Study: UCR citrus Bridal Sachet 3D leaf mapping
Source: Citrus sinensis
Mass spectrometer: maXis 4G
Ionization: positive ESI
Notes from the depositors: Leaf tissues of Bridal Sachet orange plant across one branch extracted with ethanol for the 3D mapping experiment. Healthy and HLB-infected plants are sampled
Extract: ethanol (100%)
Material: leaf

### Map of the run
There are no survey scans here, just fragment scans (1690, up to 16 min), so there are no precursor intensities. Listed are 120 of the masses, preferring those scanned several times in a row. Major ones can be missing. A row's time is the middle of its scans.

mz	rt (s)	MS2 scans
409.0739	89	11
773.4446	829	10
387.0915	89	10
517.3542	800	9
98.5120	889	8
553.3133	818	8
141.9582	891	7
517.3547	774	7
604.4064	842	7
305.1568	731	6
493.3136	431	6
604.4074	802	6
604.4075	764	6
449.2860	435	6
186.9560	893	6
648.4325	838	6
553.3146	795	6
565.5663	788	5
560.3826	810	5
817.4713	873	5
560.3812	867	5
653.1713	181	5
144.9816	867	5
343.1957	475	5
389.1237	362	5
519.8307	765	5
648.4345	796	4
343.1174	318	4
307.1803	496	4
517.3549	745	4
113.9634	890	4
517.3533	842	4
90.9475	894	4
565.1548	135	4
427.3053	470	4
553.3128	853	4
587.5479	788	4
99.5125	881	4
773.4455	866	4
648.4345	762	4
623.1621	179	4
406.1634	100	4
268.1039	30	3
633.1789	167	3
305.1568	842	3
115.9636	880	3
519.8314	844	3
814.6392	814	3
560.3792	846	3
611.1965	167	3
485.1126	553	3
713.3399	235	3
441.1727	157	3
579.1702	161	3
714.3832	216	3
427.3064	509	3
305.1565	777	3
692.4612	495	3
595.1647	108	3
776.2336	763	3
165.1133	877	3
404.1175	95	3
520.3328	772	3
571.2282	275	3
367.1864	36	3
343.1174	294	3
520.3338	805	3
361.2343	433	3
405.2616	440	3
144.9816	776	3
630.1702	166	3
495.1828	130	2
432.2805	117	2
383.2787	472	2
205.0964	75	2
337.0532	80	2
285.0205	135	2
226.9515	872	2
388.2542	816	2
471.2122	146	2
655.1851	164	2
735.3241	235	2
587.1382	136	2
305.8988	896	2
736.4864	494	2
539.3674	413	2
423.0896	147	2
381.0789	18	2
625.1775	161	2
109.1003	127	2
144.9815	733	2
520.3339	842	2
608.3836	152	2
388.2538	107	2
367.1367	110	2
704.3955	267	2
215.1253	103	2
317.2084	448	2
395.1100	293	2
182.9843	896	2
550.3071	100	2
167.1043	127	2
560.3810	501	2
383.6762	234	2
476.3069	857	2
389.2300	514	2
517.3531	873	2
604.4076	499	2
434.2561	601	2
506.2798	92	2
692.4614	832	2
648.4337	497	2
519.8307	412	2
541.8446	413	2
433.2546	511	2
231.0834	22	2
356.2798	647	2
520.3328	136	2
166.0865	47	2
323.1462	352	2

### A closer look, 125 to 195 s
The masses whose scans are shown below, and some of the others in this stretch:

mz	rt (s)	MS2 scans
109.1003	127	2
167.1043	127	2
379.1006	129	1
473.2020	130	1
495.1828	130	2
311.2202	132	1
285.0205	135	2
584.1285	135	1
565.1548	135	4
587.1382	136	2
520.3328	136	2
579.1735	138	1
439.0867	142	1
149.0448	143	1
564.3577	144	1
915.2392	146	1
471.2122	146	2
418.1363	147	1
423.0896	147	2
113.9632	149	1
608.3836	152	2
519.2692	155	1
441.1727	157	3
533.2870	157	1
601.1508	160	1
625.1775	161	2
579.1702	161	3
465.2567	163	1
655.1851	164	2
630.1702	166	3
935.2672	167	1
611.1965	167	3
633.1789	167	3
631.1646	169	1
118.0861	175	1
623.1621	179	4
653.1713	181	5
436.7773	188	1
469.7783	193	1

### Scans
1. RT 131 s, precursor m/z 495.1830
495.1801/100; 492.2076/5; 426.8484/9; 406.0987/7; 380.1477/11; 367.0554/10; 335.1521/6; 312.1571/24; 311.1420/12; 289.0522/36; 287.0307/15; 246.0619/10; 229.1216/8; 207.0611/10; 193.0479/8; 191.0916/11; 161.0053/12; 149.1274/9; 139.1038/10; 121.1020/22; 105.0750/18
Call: Best ion formula, uncertain: C24H31O11+. This scan alone may not settle the call.
Assigned peaks:
- 121.1020 C9H13+
- 191.0916 C8H15O5+
- 193.0479 C10H9O4+
- 229.1216 C15H17O2+
- 289.0522 C11H13O9+
- 311.1420 C23H19O+
- 495.1801 C24H31O11+ (precursor)

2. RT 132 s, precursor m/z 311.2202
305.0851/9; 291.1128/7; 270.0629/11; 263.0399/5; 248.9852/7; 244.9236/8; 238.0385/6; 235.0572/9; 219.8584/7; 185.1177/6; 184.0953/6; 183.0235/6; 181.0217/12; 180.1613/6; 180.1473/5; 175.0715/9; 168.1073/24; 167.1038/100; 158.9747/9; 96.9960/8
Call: Best ion formula, uncertain: C16H32NaO4+. This scan alone may not settle the call.
Assigned peaks:
- 167.1038 C8H16NaO2+
- 185.1177 C10H17O3+

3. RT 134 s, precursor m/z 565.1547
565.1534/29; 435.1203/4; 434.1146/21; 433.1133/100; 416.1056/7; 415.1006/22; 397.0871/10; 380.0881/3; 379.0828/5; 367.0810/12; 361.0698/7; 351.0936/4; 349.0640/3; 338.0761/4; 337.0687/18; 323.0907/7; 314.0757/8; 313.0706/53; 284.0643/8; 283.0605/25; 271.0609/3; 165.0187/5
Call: C26H29O14+; most likely C26H28O14 as [M+H]+. No structure assigned.
Assigned peaks:
- 165.0187 C8H5O4+
- 283.0605 C16H11O5+
- 313.0706 C17H13O6+
- 323.0907 C19H15O5+
- 337.0687 C19H13O6+
- 367.0810 C20H15O7+
- 379.0828 C14H19O12+
- 397.0871 C21H17O8+
- 415.1006 C21H19O9+
- 433.1133 C21H21O10+
- 565.1534 C26H29O14+ (precursor)
Possible structures for C26H28O14 [M+H]+ (probability):
- 0.10 Isovitexin 2''-O-arabinoside, O=c1cc(-c2ccc(O)cc2)oc2cc(O)c(C3OC(CO)C(O)C(O)C3OC3OCC(O)C(O)C3O)c(O)c12
- 0.06 O=c1cc(-c2ccc(O)cc2)oc2c(C3OC(CO)C(O)C(O)C3OC3OCC(O)C(O)C3O)c(O)cc(O)c12
- 0.04 O=c1cc(-c2ccc(O)cc2)oc2c(C3OC(CO)C(O)C(O)C3OC3OC(CO)C(O)C3O)c(O)cc(O)c12
- 0.80 none of these

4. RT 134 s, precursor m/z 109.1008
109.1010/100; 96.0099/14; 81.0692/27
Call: Best ion formula, uncertain: C8H13+. This scan alone may not settle the call.
Assigned peaks:
- 81.0692 C6H9+ (loss of C2H4)
- 109.1010 C8H13+ (precursor)

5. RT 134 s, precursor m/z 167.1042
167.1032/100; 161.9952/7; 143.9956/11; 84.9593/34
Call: Likely siloxane background ion. This scan alone may not settle the call.

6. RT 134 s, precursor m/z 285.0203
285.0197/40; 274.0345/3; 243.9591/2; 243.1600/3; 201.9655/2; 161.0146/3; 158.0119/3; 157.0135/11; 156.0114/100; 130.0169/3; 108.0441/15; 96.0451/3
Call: Likely Sulfachloropyridazine, Nc1ccc(S(=O)(=O)Nc2ccc(Cl)nn2)cc1 (C10H9ClN4O2S, [M+H]+). Likely class: Benzene and substituted derivatives.
Assigned peaks:
- 108.0441 C6H6NO+
- 156.0114 C6H6NO2S+ (piece *S(=O)(=O)c1ccc(N)cc1)
- 285.0197 C10H10ClN4O2S+ (precursor)
Possible structures for C10H9ClN4O2S [M+H]+ (probability):
- 0.88 Sulfachloropyridazine, Nc1ccc(S(=O)(=O)Nc2ccc(Cl)nn2)cc1
- 0.04 Sulfaclozine, Nc1ccc(S(=O)(=O)Nc2cncc(Cl)n2)cc1
- 0.08 none of these

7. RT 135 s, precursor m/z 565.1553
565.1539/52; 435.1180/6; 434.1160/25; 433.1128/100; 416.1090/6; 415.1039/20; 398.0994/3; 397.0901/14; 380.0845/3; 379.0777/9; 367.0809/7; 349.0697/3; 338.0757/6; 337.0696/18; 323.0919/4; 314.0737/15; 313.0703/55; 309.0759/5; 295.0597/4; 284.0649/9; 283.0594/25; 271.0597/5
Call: C26H29O14+; most likely C26H28O14 as [M+H]+. No structure assigned. Likely class: Flavonoids.
Assigned peaks:
- 271.0597 C15H11O5+
- 283.0594 C16H11O5+
- 295.0597 C17H11O5+
- 309.0759 C18H13O5+
- 313.0703 C17H13O6+
- 323.0919 C19H15O5+
- 337.0696 C19H13O6+
- 367.0809 C20H15O7+
- 397.0901 C21H17O8+
- 433.1128 C21H21O10+
- 565.1539 C26H29O14+ (precursor)
Possible structures for C26H28O14 [M+H]+ (probability):
- 0.10 Isovitexin 2''-O-arabinoside, O=c1cc(-c2ccc(O)cc2)oc2cc(O)c(C3OC(CO)C(O)C(O)C3OC3OCC(O)C(O)C3O)c(O)c12
- 0.06 O=c1cc(-c2ccc(O)cc2)oc2c(C3OC(CO)C(O)C(O)C3OC3OCC(O)C(O)C3O)c(O)cc(O)c12
- 0.04 O=c1cc(-c2ccc(O)cc2)oc2c(C3OC(CO)C(O)C(O)C3OC3OC(CO)C(O)C3O)c(O)cc(O)c12
- 0.80 none of these

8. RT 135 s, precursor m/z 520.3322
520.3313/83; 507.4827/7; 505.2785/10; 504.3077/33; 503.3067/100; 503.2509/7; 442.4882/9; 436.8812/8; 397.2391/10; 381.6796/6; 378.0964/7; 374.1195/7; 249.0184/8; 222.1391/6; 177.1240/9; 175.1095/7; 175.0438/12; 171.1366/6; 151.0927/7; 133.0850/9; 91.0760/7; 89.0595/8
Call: Likely undecaethylene glycol, OCCOCCOCCOCCOCCOCCOCCOCCOCCOCCOCCO (C22H46O12, [M+NH4]+). This scan alone may not settle the call.
Assigned peaks:
- 89.0595 C4H9O2+ (piece *CCOCCO)
- 91.0760 C4H11O2+ (piece *CCOCCO)
- 133.0850 C6H13O3+ (piece *CCOCCOCCO)
- 171.1366 C10H19O2+
- 175.1095 C12H15O+
- 503.3067 C22H47O12+ (loss of NH3)
- 520.3313 C22H50NO12+ (precursor)
Possible structures for C22H46O12 [M+NH4]+ (probability):
- 0.74 undecaethylene glycol, OCCOCCOCCOCCOCCOCCOCCOCCOCCOCCOCCO
- 0.26 none of these

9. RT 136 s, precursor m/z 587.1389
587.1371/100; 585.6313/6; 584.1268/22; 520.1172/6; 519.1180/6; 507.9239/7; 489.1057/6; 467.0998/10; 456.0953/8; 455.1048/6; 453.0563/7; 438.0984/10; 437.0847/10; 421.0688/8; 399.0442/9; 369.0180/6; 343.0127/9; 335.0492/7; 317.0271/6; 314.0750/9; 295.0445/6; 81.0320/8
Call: Elutes with scan 3, and together they fit one molecule, C26H28O14, as [M+H]+ there and [M+Na]+ here. That would make the ion C26H28NaO14+.
Assigned peaks:
- 295.0445 C13H11O8+
- 335.0492 C17H12NaO6+
- 369.0180 C16H10NaO9+
- 467.0998 C24H19O10+
- 489.1057 C23H21O12+ (loss of C3H7NaO2)
- 587.1371 C26H28NaO14+ (precursor)
Possible structures for C26H28O14 [M+Na]+ (probability):
- 0.04 O=c1cc(-c2ccc(O)cc2)oc2c(C3OC(CO)C(OC4OCC(O)C(O)C4O)C(O)C3O)c(O)cc(O)c12
- 0.04 O=c1cc(-c2ccc(O)cc2)oc2c(C3OC(CO)C(O)C(O)C3OC3OC(CO)C(O)C3O)c(O)cc(O)c12
- 0.03 O=c1cc(-c2ccc(O)cc2)oc2c(C3OC(CO)C(O)C(O)C3OC3OCC(O)C(O)C3O)c(O)cc(O)c12
- 0.89 none of these

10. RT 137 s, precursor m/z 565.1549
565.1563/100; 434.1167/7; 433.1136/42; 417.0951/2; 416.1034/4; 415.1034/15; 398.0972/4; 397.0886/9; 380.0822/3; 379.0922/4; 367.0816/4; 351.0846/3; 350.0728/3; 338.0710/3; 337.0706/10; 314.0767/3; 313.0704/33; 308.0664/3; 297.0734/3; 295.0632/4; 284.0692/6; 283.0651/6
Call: C26H29O14+; most likely C26H28O14 as [M+H]+. No structure assigned. Likely class: Flavonoids.
Assigned peaks:
- 283.0651 C9H15O10+
- 295.0632 C10H15O10+
- 297.0734 C17H13O5+
- 313.0704 C17H13O6+
- 337.0706 C19H13O6+
- 351.0846 C20H15O6+
- 367.0816 C20H15O7+
- 397.0886 C21H17O8+
- 417.0951 C24H17O7+
- 433.1136 C21H21O10+
- 565.1563 C26H29O14+ (precursor)
Possible structures for C26H28O14 [M+H]+ (probability):
- 0.10 Isovitexin 2''-O-arabinoside, O=c1cc(-c2ccc(O)cc2)oc2cc(O)c(C3OC(CO)C(O)C(O)C3OC3OCC(O)C(O)C3O)c(O)c12
- 0.06 O=c1cc(-c2ccc(O)cc2)oc2c(C3OC(CO)C(O)C(O)C3OC3OCC(O)C(O)C3O)c(O)cc(O)c12
- 0.04 O=c1cc(-c2ccc(O)cc2)oc2c(C3OC(CO)C(O)C(O)C3OC3OC(CO)C(O)C3O)c(O)cc(O)c12
- 0.80 none of these

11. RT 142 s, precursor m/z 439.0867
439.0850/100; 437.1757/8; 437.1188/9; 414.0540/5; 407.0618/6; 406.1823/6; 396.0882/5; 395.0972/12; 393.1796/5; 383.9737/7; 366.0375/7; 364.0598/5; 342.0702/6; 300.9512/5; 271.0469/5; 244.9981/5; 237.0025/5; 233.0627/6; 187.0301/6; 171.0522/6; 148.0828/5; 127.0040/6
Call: Composition C17H20NaO12+; not identified further. This ion alone may not settle the call.

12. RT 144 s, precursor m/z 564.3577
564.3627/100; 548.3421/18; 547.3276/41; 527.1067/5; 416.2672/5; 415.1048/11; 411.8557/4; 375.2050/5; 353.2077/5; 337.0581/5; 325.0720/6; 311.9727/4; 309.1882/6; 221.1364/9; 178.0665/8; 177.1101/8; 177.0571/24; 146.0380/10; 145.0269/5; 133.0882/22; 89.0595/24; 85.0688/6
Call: Best ion formula, uncertain: C24H54NO13+.
Assigned peaks:
- 89.0595 C4H9O2+
- 145.0269 C9H5O2+
- 221.1364 C10H21O5+
- 309.1882 C14H29O7+
- 547.3276 C24H51O13+ (loss of NH3)
- 564.3627 C24H54NO13+ (precursor)

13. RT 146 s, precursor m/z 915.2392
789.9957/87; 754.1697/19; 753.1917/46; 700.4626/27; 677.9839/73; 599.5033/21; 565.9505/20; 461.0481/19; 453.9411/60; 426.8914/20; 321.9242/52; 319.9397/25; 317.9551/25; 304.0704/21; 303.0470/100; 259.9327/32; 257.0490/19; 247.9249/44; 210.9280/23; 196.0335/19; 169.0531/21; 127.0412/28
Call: Best ion formula, uncertain: C39H47O25+. This scan alone may not settle the call.

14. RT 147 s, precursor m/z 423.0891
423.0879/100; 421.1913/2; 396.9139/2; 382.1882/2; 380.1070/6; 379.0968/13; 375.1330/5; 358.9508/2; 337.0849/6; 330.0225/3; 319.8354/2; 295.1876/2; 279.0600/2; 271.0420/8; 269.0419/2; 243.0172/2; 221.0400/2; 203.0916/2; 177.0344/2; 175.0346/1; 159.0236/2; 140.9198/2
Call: Best ion formula, uncertain: C17H20NaO11+.
Assigned peaks:
- 175.0346 C8H8NaO3+
- 203.0916 C9H15O5+
- 221.0400 C9H10NaO5+
- 337.0849 C14H18NaO8+ (loss of C3H2O3)
- 379.0968 C16H20NaO9+ (loss of CO2)
- 423.0879 C17H20NaO11+ (precursor)

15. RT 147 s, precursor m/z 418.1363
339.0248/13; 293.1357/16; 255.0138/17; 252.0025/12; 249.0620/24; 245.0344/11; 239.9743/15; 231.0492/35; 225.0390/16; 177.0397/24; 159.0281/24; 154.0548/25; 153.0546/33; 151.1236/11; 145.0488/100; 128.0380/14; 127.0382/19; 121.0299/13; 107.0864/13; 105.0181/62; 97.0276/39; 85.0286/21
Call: Composition C17H24NO11+; not identified further.
Assigned peaks:
- 85.0286 C4H5O2+
- 97.0276 C5H5O2+
- 105.0181 C3H5O4+
- 107.0864 C8H11+
- 127.0382 C6H7O3+
- 145.0488 C6H9O4+
- 153.0546 C8H9O3+
- 159.0281 C6H7O5+
- 177.0397 C6H9O6+
- 225.0390 C10H9O6+
- 231.0492 C9H11O7+
- 255.0138 C10H7O8+
- 293.1357 C16H21O5+

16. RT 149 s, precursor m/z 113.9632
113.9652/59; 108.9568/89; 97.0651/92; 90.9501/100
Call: Likely inorganic or metal-containing ion. This scan alone may not settle the call.

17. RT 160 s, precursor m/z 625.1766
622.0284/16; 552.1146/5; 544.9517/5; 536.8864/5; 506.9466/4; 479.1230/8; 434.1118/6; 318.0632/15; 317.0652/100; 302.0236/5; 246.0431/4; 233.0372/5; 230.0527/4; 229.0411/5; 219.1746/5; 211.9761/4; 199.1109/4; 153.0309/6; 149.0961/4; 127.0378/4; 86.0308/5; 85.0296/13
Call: Composition C28H33O16+; not identified further. Likely class: Flavonoids.
Assigned peaks:
- 85.0296 C4H5O2+
- 127.0378 C6H7O3+
- 199.1109 C14H15O+
- 219.1746 C15H23O+
- 317.0652 C16H13O7+

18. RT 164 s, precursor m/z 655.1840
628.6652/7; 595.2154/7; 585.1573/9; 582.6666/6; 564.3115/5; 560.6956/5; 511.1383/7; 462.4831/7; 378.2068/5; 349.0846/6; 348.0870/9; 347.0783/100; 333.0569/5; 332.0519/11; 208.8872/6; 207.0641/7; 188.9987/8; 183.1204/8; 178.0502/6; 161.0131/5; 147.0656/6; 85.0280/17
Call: Composition C29H35O17+; not identified further. Likely class: Flavonoids.
Assigned peaks:
- 85.0280 C4H5O2+
- 147.0656 C6H11O4+
- 207.0641 C11H11O4+
- 347.0783 C10H19O13+
- 511.1383 C23H27O13+

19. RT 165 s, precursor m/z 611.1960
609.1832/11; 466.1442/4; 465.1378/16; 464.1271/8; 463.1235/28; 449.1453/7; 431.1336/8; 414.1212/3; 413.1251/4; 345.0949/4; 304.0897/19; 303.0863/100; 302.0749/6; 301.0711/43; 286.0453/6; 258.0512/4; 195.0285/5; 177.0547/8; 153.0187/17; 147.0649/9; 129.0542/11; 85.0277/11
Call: Formula C28H34O15, ion [M+H]+. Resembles Hesperidin (COc1ccc(C2CC(=O)c3c(O)cc(OC4OC(COC5OC(C)C(O)C(O)C5O)C(O)C(O)C4O)cc3O2)cc1O) but not peak for peak; possibly an isomer. Could also be Neohesperidin (COc1ccc(C2CC(=O)c3c(O)cc(OC4OC(CO)C(O)C(O)C4OC4OC(C)C(O)C(O)C4O)cc3O2)cc1O). (Phenylpropanoids and polyketides / Flavonoids).
Assigned peaks:
- 85.0277 C4H5O2+
- 129.0542 C6H9O3+
- 153.0187 C7H5O4+
- 177.0547 C10H9O3+
- 195.0285 C9H7O5+
- 301.0711 C16H13O6+
- 303.0863 C16H15O6+
- 345.0949 C18H17O7+
- 431.1336 C22H23O9+
- 449.1453 C22H25O10+
- 465.1378 C22H25O11+

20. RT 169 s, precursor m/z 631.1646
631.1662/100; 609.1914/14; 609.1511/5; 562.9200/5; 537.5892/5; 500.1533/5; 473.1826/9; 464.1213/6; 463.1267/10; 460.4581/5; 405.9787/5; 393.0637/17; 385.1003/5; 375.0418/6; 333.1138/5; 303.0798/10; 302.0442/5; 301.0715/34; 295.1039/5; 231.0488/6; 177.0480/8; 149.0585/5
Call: Best ion formula, uncertain: C28H32NaO15+. This scan alone may not settle the call.
Assigned peaks:
- 149.0585 C9H9O2+
- 295.1039 C11H19O9+
- 301.0715 C16H13O6+
- 375.0418 C10H15O15+
- 385.1003 C22H18NaO5+
- 473.1826 C25H29O9+
- 631.1662 C28H32NaO15+ (precursor)

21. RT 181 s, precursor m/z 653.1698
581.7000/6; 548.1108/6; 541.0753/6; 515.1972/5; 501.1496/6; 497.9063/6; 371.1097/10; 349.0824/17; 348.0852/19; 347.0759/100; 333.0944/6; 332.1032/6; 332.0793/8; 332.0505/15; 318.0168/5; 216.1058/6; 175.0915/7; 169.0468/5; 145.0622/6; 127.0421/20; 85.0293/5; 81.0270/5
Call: Best ion formula, uncertain: C29H33O17+.
Assigned peaks:
- 85.0293 C4H5O2+
- 333.0944 C17H17O7+
- 347.0759 C17H15O8+
- 371.1097 C20H19O7+
- 541.0753 C22H21O16+

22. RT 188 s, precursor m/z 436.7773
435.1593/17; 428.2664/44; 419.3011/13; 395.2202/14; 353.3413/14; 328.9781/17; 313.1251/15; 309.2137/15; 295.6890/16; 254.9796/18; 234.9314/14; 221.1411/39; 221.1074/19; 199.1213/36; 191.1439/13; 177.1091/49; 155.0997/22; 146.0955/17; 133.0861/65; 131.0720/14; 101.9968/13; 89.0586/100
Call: Fragments with one fitting formula: 89.0586 C4H9O2+. Often a marker: 89.0586 (polyethylene glycol unit); isomers are possible. Formula: undetermined. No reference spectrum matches.

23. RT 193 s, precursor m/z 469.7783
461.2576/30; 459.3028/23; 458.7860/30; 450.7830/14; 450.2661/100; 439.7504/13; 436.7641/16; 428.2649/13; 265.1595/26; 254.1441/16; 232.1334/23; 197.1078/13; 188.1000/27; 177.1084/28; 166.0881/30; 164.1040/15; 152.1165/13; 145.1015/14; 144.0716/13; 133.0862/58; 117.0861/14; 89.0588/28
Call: Fragments with one fitting formula: 145.1015 C11H13+, 89.0588 C4H9O2+. Often a marker: 89.0588 (polyethylene glycol unit); isomers are possible. Formula: undetermined. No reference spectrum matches.

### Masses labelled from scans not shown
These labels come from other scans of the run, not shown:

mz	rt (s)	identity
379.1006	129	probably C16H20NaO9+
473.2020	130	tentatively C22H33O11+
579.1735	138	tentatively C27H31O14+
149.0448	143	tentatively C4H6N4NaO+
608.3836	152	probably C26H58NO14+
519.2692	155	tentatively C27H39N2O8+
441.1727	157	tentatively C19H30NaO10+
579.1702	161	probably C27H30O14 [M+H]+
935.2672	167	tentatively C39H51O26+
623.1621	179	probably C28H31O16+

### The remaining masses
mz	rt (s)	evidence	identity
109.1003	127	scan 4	tentatively C8H13+
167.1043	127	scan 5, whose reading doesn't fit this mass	unknown
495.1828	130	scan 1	tentatively C24H31O11+
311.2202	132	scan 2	tentatively C16H32NaO4+
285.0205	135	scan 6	likely Sulfachloropyridazine, C10H9ClN4O2S [M+H]+, often an added standard
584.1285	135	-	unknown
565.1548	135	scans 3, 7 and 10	probably C26H28O14 [M+H]+
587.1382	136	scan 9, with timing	probably [M+Na]+ of the molecule that gives 565.1548 (C26H28O14)
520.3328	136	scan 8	likely undecaethylene glycol, C22H46O12 [M+NH4]+, usually a lab contaminant
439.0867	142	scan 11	probably C17H20NaO12+
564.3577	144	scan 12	tentatively C24H54NO13+
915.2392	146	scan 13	tentatively C39H47O25+
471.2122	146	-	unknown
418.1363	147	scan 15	C17H24NO11+
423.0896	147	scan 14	tentatively C17H20NaO11+
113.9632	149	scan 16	probably an inorganic or metal-containing ion
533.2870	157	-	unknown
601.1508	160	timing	probably [M+Na]+ of the molecule that gives 579.1702 (C27H30O14)
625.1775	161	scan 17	C28H33O16+
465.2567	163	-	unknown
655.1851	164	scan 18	C29H35O17+
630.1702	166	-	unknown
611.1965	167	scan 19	tentatively Hesperidin or an isomer, C28H34O15 [M+H]+
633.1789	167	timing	probably [M+Na]+ of the molecule that gives 611.1965 (tentatively Hesperidin or an isomer)
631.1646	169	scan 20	tentatively C28H32NaO15+
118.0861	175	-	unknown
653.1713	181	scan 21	tentatively C29H33O17+
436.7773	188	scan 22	unknown
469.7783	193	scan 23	unknown

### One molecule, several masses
- At 135 s, 2 masses probably come from one molecule, C26H28O14: 565.1548 [M+H]+ and 587.1382 [M+Na]+.
- At 161 s, 2 masses probably come from one molecule, C27H30O14: 579.1702 [M+H]+ and 601.1508 [M+Na]+.
- At 167 s, 2 masses probably come from one molecule, tentatively Hesperidin or an isomer (C28H34O15): 611.1965 [M+H]+ and 633.1789 [M+Na]+.